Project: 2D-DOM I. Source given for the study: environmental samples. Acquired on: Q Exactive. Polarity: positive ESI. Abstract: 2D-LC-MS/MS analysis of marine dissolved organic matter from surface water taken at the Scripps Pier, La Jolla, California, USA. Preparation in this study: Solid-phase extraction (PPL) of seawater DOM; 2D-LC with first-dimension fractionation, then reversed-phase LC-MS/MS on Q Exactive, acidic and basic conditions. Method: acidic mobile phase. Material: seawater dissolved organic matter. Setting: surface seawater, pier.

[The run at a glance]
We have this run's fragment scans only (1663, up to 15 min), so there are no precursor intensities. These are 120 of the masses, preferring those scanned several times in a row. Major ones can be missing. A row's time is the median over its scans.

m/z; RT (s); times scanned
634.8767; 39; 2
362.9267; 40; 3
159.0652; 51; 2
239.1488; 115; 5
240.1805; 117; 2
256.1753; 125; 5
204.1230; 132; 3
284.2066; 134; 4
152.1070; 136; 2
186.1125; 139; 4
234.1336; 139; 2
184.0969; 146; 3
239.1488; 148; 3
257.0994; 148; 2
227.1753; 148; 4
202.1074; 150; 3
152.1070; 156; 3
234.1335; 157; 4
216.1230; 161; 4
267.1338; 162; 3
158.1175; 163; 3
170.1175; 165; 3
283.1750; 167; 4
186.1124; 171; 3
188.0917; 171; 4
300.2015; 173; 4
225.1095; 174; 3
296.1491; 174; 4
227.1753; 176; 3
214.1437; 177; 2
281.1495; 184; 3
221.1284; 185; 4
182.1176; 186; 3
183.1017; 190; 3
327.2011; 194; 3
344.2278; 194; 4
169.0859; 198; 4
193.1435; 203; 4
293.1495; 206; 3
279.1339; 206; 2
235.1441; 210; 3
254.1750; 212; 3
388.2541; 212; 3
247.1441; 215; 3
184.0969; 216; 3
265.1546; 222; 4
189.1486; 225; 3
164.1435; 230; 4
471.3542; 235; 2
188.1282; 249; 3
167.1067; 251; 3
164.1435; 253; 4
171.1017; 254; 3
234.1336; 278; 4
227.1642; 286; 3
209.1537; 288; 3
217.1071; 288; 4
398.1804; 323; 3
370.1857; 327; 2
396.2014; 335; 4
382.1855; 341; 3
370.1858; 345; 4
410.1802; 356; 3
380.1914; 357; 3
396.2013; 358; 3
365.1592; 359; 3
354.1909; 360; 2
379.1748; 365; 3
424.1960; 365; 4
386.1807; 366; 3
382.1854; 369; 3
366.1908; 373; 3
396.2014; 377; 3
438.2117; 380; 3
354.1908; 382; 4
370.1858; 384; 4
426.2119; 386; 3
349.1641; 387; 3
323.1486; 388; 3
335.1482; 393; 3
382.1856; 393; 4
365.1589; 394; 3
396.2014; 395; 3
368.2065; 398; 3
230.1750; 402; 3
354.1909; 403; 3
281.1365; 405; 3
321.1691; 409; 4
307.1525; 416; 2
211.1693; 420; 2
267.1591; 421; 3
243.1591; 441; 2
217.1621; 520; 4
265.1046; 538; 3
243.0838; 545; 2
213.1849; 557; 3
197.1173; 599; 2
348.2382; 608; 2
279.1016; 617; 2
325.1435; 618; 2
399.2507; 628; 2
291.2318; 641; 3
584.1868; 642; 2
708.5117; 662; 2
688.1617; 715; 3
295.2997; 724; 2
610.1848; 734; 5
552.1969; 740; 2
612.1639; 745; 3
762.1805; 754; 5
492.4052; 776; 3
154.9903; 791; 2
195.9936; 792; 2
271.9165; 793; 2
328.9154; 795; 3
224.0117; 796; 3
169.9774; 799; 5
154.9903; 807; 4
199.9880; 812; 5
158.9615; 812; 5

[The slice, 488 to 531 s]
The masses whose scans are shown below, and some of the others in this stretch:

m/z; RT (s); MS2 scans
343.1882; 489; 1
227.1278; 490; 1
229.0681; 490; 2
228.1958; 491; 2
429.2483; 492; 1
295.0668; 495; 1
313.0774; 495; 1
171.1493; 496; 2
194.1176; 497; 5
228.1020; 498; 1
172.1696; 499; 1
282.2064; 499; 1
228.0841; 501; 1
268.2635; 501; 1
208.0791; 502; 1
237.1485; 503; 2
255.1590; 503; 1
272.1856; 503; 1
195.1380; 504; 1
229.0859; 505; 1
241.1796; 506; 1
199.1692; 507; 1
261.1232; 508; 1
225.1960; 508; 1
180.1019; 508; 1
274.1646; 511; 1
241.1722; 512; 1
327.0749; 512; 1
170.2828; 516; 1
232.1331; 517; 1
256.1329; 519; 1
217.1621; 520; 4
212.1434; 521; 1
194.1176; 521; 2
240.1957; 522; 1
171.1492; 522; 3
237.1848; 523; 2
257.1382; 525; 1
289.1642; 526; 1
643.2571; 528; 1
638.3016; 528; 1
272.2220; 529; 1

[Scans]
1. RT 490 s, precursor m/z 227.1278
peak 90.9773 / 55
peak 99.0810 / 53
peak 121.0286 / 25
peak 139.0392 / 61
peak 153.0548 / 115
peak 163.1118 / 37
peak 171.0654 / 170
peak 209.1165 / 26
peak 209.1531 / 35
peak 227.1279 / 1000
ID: Ion C12H19O4+, likely [M+H]+ of C12H18O4; structure open.
Chance of each structure for C12H18O4 [M+H]+: CCCCOC(=O)C1=CC(=O)CC(C)(C)O1: 16% | something else: 84%
Annotated peaks: 99.0810: C6H11O+ | 121.0286: C7H5O2+ | 139.0392: C7H7O3+ | 153.0548: C8H9O3+ | 163.1118: C11H15O+ | 171.0654: C8H11O4+ | 227.1279: precursor

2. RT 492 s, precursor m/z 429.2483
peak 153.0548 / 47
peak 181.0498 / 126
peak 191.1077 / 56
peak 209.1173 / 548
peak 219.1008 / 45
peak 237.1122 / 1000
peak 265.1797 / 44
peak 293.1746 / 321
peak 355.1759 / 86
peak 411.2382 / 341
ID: The ion is C22H37O8+.
Annotated peaks: 153.0548: C8H9O3+ | 181.0498: C9H9O4+ | 191.1077: C12H15O2+ | 209.1173: C12H17O3+ | 237.1122: C13H17O4+ | 265.1797: C16H25O3+ | 293.1746: C17H25O4+ | 355.1759: C18H27O7+ | 411.2382: C22H35O7+

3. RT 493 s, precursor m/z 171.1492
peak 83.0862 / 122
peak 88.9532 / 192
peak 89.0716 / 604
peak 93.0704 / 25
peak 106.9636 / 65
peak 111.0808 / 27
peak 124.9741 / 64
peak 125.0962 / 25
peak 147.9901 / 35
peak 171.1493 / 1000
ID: Ion C9H19N2O+, likely [M+H]+ of C9H18N2O; structure open.
Annotated peaks: 83.0862: C6H11+ | 89.0716: C3H9N2O+ | 93.0704: C7H9+ | 111.0808: C7H11O+ | 125.0962: C8H13O+ | 171.1493: precursor

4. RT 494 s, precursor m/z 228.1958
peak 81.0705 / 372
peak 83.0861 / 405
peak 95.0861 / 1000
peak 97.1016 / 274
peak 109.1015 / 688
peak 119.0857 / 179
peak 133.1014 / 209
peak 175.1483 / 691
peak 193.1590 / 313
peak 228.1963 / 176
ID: The ion is C13H26NO2+.
Annotated peaks: 81.0705: C6H9+ | 83.0861: C6H11+ | 95.0861: C7H11+ | 97.1016: C7H13+ | 109.1015: C8H13+ | 119.0857: C9H11+ | 133.1014: C10H13+ | 175.1483: C13H19+ | 193.1590: C13H21O+ | 228.1963: precursor

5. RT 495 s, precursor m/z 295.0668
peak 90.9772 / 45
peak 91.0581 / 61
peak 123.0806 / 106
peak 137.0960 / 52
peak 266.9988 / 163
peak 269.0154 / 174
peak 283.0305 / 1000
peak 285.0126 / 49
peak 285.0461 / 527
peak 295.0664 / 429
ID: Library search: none. No confident formula.

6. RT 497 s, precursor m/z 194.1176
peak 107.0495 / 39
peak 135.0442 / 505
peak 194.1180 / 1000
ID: The ion is C11H16NO2+.
Annotated peaks: 107.0495: C7H7O+ | 135.0442: C8H7O2+ | 194.1180: precursor

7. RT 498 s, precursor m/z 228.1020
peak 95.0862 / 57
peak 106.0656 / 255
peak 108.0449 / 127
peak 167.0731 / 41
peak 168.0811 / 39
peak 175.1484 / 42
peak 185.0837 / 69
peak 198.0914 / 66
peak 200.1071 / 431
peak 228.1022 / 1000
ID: The ion is C14H14NO2+.
Annotated peaks: 106.0656: C7H8N+ | 108.0449: C6H6NO+ | 168.0811: C12H10N+ | 185.0837: C12H11NO+• | 198.0914: C13H12NO+ | 200.1071: C13H14NO+ | 228.1022: precursor

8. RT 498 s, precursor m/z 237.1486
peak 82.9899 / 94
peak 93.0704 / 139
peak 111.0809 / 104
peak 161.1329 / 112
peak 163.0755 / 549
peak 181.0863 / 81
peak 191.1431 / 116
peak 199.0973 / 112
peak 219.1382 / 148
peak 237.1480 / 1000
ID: The ion is C14H21O3+.
Annotated peaks: 93.0704: C7H9+ | 111.0809: C7H11O+ | 161.1329: C12H17+ | 163.0755: C10H11O2+ | 181.0863: C10H13O3+ | 191.1431: C13H19O+ | 219.1382: C14H19O2+ | 237.1480: precursor

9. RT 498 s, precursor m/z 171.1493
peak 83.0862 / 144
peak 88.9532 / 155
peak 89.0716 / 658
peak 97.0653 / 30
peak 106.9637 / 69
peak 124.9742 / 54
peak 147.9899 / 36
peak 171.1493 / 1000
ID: Ion C9H19N2O+, likely [M+H]+ of C9H18N2O; structure open.
Annotated peaks: 83.0862: C6H11+ | 89.0716: C3H9N2O+ | 97.0653: C6H9O+ | 171.1493: precursor

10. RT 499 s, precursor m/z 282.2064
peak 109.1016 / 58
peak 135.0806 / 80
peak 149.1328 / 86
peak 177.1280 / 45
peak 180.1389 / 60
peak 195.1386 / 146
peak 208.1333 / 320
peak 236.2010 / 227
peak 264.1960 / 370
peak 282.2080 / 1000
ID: Ion C16H28NO3+, likely [M+H]+ of C16H27NO3; structure open.
Annotated peaks: 109.1016: C8H13+ | 135.0806: C9H11O+ | 149.1328: C11H17+ | 177.1280: C12H17O+ | 180.1389: C11H18NO+ | 195.1386: C12H19O2+ | 208.1333: C12H18NO2+ | 236.2010: C15H26NO+ | 264.1960: C16H26NO2+ | 282.2080: precursor

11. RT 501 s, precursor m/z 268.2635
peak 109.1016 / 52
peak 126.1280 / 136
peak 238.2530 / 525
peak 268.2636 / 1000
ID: The ion is C17H34NO+.
Annotated peaks: 109.1016: C8H13+ | 126.1280: C8H16N+ | 238.2530: C16H32N+ | 268.2636: precursor

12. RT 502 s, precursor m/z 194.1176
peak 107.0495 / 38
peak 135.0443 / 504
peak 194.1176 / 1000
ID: The ion is C11H16NO2+.
Annotated peaks: 107.0495: C7H7O+ | 135.0443: C8H7O2+ | 194.1176: precursor

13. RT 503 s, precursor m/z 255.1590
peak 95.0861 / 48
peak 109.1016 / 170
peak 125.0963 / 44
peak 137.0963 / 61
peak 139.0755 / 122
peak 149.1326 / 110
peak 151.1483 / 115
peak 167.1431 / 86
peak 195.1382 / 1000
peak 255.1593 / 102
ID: The ion is C14H23O4+.
Annotated peaks: 95.0861: C7H11+ | 109.1016: C8H13+ | 125.0963: C8H13O+ | 137.0963: C9H13O+ | 139.0755: C8H11O2+ | 149.1326: C11H17+ | 151.1483: C11H19+ | 167.1431: C11H19O+ | 195.1382: C12H19O2+ | 255.1593: precursor

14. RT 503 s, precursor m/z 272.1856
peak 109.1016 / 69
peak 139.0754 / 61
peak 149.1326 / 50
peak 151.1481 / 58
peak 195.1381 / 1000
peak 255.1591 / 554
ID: The ion is C14H26NO4+.
Annotated peaks: 109.1016: C8H13+ | 139.0754: C8H11O2+ | 149.1326: C11H17+ | 151.1481: C11H19+ | 195.1381: C12H19O2+ | 255.1591: C14H23O4+

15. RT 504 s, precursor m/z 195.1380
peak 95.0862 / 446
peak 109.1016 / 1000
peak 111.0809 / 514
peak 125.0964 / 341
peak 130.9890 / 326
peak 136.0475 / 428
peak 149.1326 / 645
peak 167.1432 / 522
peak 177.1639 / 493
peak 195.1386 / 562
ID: The ion is C12H19O2+.
Annotated peaks: 95.0862: C7H11+ | 109.1016: C8H13+ | 111.0809: C7H11O+ | 125.0964: C8H13O+ | 149.1326: C11H17+ | 167.1432: C11H19O+ | 195.1386: precursor

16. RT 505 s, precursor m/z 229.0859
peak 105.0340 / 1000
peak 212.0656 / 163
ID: Ion C14H13O3+, likely [M+H]+ of C14H12O3; structure open.
Chance of each structure for C14H12O3 [M+H]+: (4-methoxyphenyl) benzoate, COc1ccc(OC(=O)c2ccccc2)cc1: 10% | something else: 90%
Annotated peaks: 105.0340: C7H5O+

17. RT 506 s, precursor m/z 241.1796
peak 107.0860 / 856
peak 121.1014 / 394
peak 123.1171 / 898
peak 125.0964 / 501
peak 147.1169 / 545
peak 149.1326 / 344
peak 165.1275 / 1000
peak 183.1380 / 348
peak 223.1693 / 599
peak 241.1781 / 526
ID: Level 3: related to the [M+H]+ ion of 7-methylidene-10-oxo-4-propan-2-ylundec-5-enoic acid, C=C(C=CC(CCC(=O)O)C(C)C)CCC(C)=O, with -C (-12.0000 Da). So [M+H]+ of C14H24O3. The scaffold is a hypothesis.
Annotated peaks: 107.0860: C8H11+ | 121.1014: C9H13+ | 123.1171: C9H15+ | 125.0964: C8H13O+ | 147.1169: C11H15+ | 149.1326: C11H17+ | 165.1275: C11H17O+ | 183.1380: C11H19O2+ | 223.1693: C14H23O2+ | 241.1781: precursor

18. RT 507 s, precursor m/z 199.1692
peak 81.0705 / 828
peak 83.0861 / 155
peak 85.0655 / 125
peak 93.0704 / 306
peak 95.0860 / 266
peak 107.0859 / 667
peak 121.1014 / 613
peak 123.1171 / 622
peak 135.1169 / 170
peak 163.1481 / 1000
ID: The ion is C12H23O2+.
Annotated peaks: 81.0705: C6H9+ | 83.0861: C6H11+ | 85.0655: C5H9O+ | 93.0704: C7H9+ | 95.0860: C7H11+ | 107.0859: C8H11+ | 121.1014: C9H13+ | 123.1171: C9H15+ | 135.1169: C10H15+ | 163.1481: C12H19+

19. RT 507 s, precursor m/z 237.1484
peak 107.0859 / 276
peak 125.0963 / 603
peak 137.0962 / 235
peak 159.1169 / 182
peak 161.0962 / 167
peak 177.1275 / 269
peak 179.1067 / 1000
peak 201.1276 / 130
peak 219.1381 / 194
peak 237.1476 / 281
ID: Ion C14H21O3+, likely [M+H]+ of C14H20O3; structure open.
Chance of each structure for C14H20O3 [M+H]+: CC(=O)C=C(C)C12OOC(C=C1C)CC2(C)C: 34% | CC(=O)C=C(C)C12OC1(C)C1OC1CC2(C)C: 6% | CC(=O)CCCC(C)=CC1CC(C)=CC(=O)O1: 4% | something else: 56%
Annotated peaks: 107.0859: C8H11+ | 125.0963: C8H13O+ | 137.0962: C9H13O+ | 159.1169: C12H15+ | 161.0962: C11H13O+ | 177.1275: C12H17O+ | 179.1067: C11H15O2+ | 201.1276: C14H17O+ | 219.1381: C14H19O2+ | 237.1476: precursor

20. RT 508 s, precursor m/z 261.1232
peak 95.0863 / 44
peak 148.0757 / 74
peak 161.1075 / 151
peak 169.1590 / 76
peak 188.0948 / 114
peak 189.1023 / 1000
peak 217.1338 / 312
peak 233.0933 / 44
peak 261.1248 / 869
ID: The ion is C14H17N2O3+.
Annotated peaks: 95.0863: C7H11+ | 148.0757: C9H10NO+ | 161.1075: C10H13N2+ | 188.0948: C11H12N2O+• | 189.1023: C11H13N2O+ | 217.1338: C13H17N2O+ | 233.0933: C12H13N2O3+ | 261.1248: precursor

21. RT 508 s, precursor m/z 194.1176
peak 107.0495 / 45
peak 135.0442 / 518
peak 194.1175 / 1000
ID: The ion is C11H16NO2+.
Annotated peaks: 107.0495: C7H7O+ | 135.0442: C8H7O2+ | 194.1175: precursor

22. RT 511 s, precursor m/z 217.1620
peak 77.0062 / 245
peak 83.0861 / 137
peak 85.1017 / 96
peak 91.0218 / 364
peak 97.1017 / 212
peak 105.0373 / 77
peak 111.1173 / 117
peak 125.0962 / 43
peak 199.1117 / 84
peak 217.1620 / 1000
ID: Ion C12H25OS+, likely [M+H]+ of C12H24OS; structure open.
Annotated peaks: 77.0062: C2H5OS+ | 83.0861: C6H11+ | 85.1017: C6H13+ | 91.0218: C3H7OS+ | 97.1017: C7H13+ | 105.0373: C4H9OS+ | 111.1173: C8H15+ | 125.0962: C8H13O+ | 217.1620: precursor

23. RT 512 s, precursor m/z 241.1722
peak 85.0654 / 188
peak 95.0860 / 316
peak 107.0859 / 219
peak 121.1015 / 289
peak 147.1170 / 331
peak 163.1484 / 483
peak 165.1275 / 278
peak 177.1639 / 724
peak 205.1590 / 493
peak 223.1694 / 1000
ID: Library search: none. No confident formula. By mass alone: 163.1484 C12H19+, 121.1015 C9H13+, 107.0859 C8H11+, 95.0860 C7H11+.

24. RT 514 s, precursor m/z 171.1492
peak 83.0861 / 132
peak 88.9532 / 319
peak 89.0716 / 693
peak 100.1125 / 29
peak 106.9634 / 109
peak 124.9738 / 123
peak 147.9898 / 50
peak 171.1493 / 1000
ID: Ion C9H19N2O+, likely [M+H]+ of C9H18N2O; structure open.
Chance of each structure for C9H18N2O [M+H]+: 2-amino-N-cyclohexylpropanamide, CC(N)C(=O)NC1CCCCC1: 14% | 1-Cyclohexyl-3-ethylurea, CCNC(=O)NC1CCCCC1: 6% | something else: 80%
Annotated peaks: 83.0861: C6H11+ | 89.0716: C3H9N2O+ | 100.1125: C6H14N+ | 171.1493: precursor

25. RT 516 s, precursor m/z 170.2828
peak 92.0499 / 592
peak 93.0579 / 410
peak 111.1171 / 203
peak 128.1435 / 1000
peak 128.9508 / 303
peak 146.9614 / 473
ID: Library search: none. No confident formula.

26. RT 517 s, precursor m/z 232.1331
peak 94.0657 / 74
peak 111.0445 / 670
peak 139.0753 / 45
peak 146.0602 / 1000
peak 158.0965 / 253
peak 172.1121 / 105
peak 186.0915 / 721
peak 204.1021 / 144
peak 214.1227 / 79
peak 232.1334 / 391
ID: Ion C14H18NO2+, likely [M+H]+ of C14H17NO2; structure open.
Annotated peaks: 94.0657: C6H8N+ | 111.0445: C6H7O2+ | 139.0753: C8H11O2+ | 146.0602: C9H8NO+ | 158.0965: C11H12N+ | 172.1121: C12H14N+ | 186.0915: C12H12NO+ | 204.1021: C12H14NO2+ | 214.1227: C14H16NO+ | 232.1334: precursor

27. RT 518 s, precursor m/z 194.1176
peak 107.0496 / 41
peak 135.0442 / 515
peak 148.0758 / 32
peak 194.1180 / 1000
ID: The ion is C11H16NO2+.
Annotated peaks: 107.0496: C7H7O+ | 135.0442: C8H7O2+ | 148.0758: C9H10NO+ | 194.1180: precursor

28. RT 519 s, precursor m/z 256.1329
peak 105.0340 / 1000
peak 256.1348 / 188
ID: Ion formula probably C16H18NO2+. A better scan would help confirm this.
Annotated peaks: 105.0340: C7H5O+ | 256.1348: precursor

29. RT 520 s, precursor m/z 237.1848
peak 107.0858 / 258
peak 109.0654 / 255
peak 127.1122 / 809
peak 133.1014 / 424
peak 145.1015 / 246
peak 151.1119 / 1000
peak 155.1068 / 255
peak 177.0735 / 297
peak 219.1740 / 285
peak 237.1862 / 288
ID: Ion C15H25O2+, likely [M+H]+ of C15H24O2; structure open.
Annotated peaks: 107.0858: C8H11+ | 109.0654: C7H9O+ | 127.1122: C8H15O+ | 133.1014: C10H13+ | 151.1119: C10H15O+ | 155.1068: C9H15O2+ | 219.1740: C15H23O+ | 237.1862: precursor

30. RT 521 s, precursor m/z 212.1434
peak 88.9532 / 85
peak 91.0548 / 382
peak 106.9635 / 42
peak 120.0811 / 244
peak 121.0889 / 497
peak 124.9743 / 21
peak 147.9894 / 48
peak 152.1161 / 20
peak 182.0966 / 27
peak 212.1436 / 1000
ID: Ion C15H18N+, likely [M+H]+ of C15H17N; structure open.
Chance of each structure: N-benzyl-N-ethylaniline, CCN(Cc1ccccc1)c1ccccc1 as [M+H]+: 8% | benzyl-dimethyl-phenylazanium, C[N+](C)(Cc1ccccc1)c1ccccc1 as [M]+: 4% | something else: 88%
Annotated peaks: 91.0548: C7H7+ | 120.0811: C8H10N+ | 121.0889: C8H11N+• | 182.0966: C13H12N+ | 212.1436: precursor

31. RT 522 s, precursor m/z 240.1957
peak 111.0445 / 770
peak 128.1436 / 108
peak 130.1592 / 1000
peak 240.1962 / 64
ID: Ion C14H26NO2+, likely [M+H]+ of C14H25NO2; structure open.
Chance of each structure for C14H25NO2 [M+H]+: [5-[(octylamino)methyl]furan-2-yl]methanol, CCCCCCCCNCc1ccc(CO)o1: 45% | [5-[(dibutylamino)methyl]furan-2-yl]methanol, CCCCN(CCCC)Cc1ccc(CO)o1: 24% | [5-[[bis(2-methylpropyl)amino]methyl]furan-2-yl]methanol, CC(C)CN(Cc1ccc(CO)o1)CC(C)C: 4% | something else: 27%
Annotated peaks: 111.0445: C6H7O2+ | 128.1436: C8H18N+ | 130.1592: C8H20N+ | 240.1962: precursor

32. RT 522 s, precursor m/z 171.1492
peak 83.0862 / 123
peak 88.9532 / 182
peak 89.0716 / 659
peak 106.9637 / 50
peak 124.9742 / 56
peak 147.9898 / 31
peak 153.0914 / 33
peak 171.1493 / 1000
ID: Ion C9H19N2O+, likely [M+H]+ of C9H18N2O; structure open.
Annotated peaks: 83.0862: C6H11+ | 89.0716: C3H9N2O+ | 171.1493: precursor

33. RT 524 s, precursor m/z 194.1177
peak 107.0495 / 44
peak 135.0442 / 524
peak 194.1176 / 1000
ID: The ion is C11H16NO2+.
Annotated peaks: 107.0495: C7H7O+ | 135.0442: C8H7O2+ | 194.1176: precursor

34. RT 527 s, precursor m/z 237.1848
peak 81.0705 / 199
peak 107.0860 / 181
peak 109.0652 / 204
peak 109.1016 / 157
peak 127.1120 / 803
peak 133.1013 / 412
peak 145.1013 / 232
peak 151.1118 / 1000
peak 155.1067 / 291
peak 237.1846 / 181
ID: The ion is C15H25O2+.
Annotated peaks: 81.0705: C6H9+ | 107.0860: C8H11+ | 109.0652: C7H9O+ | 109.1016: C8H13+ | 127.1120: C8H15O+ | 133.1013: C10H13+ | 151.1118: C10H15O+ | 155.1067: C9H15O2+ | 237.1846: precursor

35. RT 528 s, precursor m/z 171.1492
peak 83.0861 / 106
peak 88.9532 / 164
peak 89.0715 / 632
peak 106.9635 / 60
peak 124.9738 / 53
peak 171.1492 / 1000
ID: Ion C9H19N2O+, likely [M+H]+ of C9H18N2O; structure open. A better scan would help confirm this.
Annotated peaks: 83.0861: C6H11+ | 89.0715: C3H9N2O+ | 171.1492: precursor

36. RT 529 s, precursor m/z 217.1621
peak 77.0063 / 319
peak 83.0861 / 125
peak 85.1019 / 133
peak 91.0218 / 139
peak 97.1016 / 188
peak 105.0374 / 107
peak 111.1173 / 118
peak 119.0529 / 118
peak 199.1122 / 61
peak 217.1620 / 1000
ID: Ion C12H25OS+, likely [M+H]+ of C12H24OS; structure open. A better scan would help confirm this.
Annotated peaks: 77.0063: C2H5OS+ | 83.0861: C6H11+ | 85.1019: C6H13+ | 91.0218: C3H7OS+ | 97.1016: C7H13+ | 105.0374: C4H9OS+ | 111.1173: C8H15+ | 119.0529: C5H11OS+ | 217.1620: precursor

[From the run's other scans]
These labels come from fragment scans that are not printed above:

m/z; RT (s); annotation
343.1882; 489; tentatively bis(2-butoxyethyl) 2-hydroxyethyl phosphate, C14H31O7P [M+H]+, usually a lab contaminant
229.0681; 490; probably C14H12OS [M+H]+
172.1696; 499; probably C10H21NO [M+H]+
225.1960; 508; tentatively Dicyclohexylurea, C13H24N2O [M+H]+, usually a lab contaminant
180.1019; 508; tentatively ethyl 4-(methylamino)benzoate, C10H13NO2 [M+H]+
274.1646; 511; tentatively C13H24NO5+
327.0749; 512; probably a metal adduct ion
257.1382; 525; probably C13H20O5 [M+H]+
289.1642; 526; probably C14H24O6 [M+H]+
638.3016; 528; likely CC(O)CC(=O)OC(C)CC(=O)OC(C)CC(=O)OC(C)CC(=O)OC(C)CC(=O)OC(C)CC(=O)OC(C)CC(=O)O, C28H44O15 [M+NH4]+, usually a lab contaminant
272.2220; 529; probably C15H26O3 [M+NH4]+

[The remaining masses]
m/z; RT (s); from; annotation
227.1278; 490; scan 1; probably C12H18O4 [M+H]+
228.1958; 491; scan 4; C13H26NO2+
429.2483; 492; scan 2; C22H37O8+
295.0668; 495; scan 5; unlabelled
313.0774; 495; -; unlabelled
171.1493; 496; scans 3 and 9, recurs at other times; probably C9H18N2O [M+H]+ (perhaps background, or a peak's tail)
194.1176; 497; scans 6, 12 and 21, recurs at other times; C11H16NO2+ (perhaps background, or a peak's tail)
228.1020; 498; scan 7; C14H14NO2+
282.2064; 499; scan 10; probably C16H27NO3 [M+H]+
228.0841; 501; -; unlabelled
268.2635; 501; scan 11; C17H34NO+
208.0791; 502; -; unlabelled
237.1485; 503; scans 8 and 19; probably C14H20O3 [M+H]+
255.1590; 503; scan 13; C14H23O4+
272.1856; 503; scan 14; C14H26NO4+
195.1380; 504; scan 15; C12H19O2+
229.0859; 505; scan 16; probably C14H12O3 [M+H]+
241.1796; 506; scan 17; probably C14H24O3 [M+H]+
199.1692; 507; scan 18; C12H23O2+
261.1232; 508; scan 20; C14H17N2O3+
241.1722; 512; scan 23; unlabelled
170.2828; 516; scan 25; unlabelled
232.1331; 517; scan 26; probably C14H17NO2 [M+H]+
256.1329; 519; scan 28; tentatively C16H18NO2+
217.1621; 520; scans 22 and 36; probably C12H24OS [M+H]+
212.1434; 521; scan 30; probably C15H17N [M+H]+
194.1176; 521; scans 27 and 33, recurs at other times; C11H16NO2+ (perhaps background, or a peak's tail)
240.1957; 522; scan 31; probably C14H25NO2 [M+H]+
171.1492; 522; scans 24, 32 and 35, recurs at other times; probably C9H18N2O [M+H]+ (perhaps background, or a peak's tail)
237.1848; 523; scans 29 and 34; probably C15H24O2 [M+H]+
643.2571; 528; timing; probably [M+Na]+ of the molecule that gives 638.3016 (C28H44O15), usually a lab contaminant

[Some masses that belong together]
- At 528 s, 2 masses probably come from one molecule, likely CC(O)CC(=O)OC(C)CC(=O)OC(C)CC(=O)OC(C)CC(=O)OC(C)CC(=O)OC(C)CC(=O)OC(C)CC(=O)O (C28H44O15), usually a lab contaminant: 638.3016 [M+NH4]+ and 643.2571 [M+Na]+.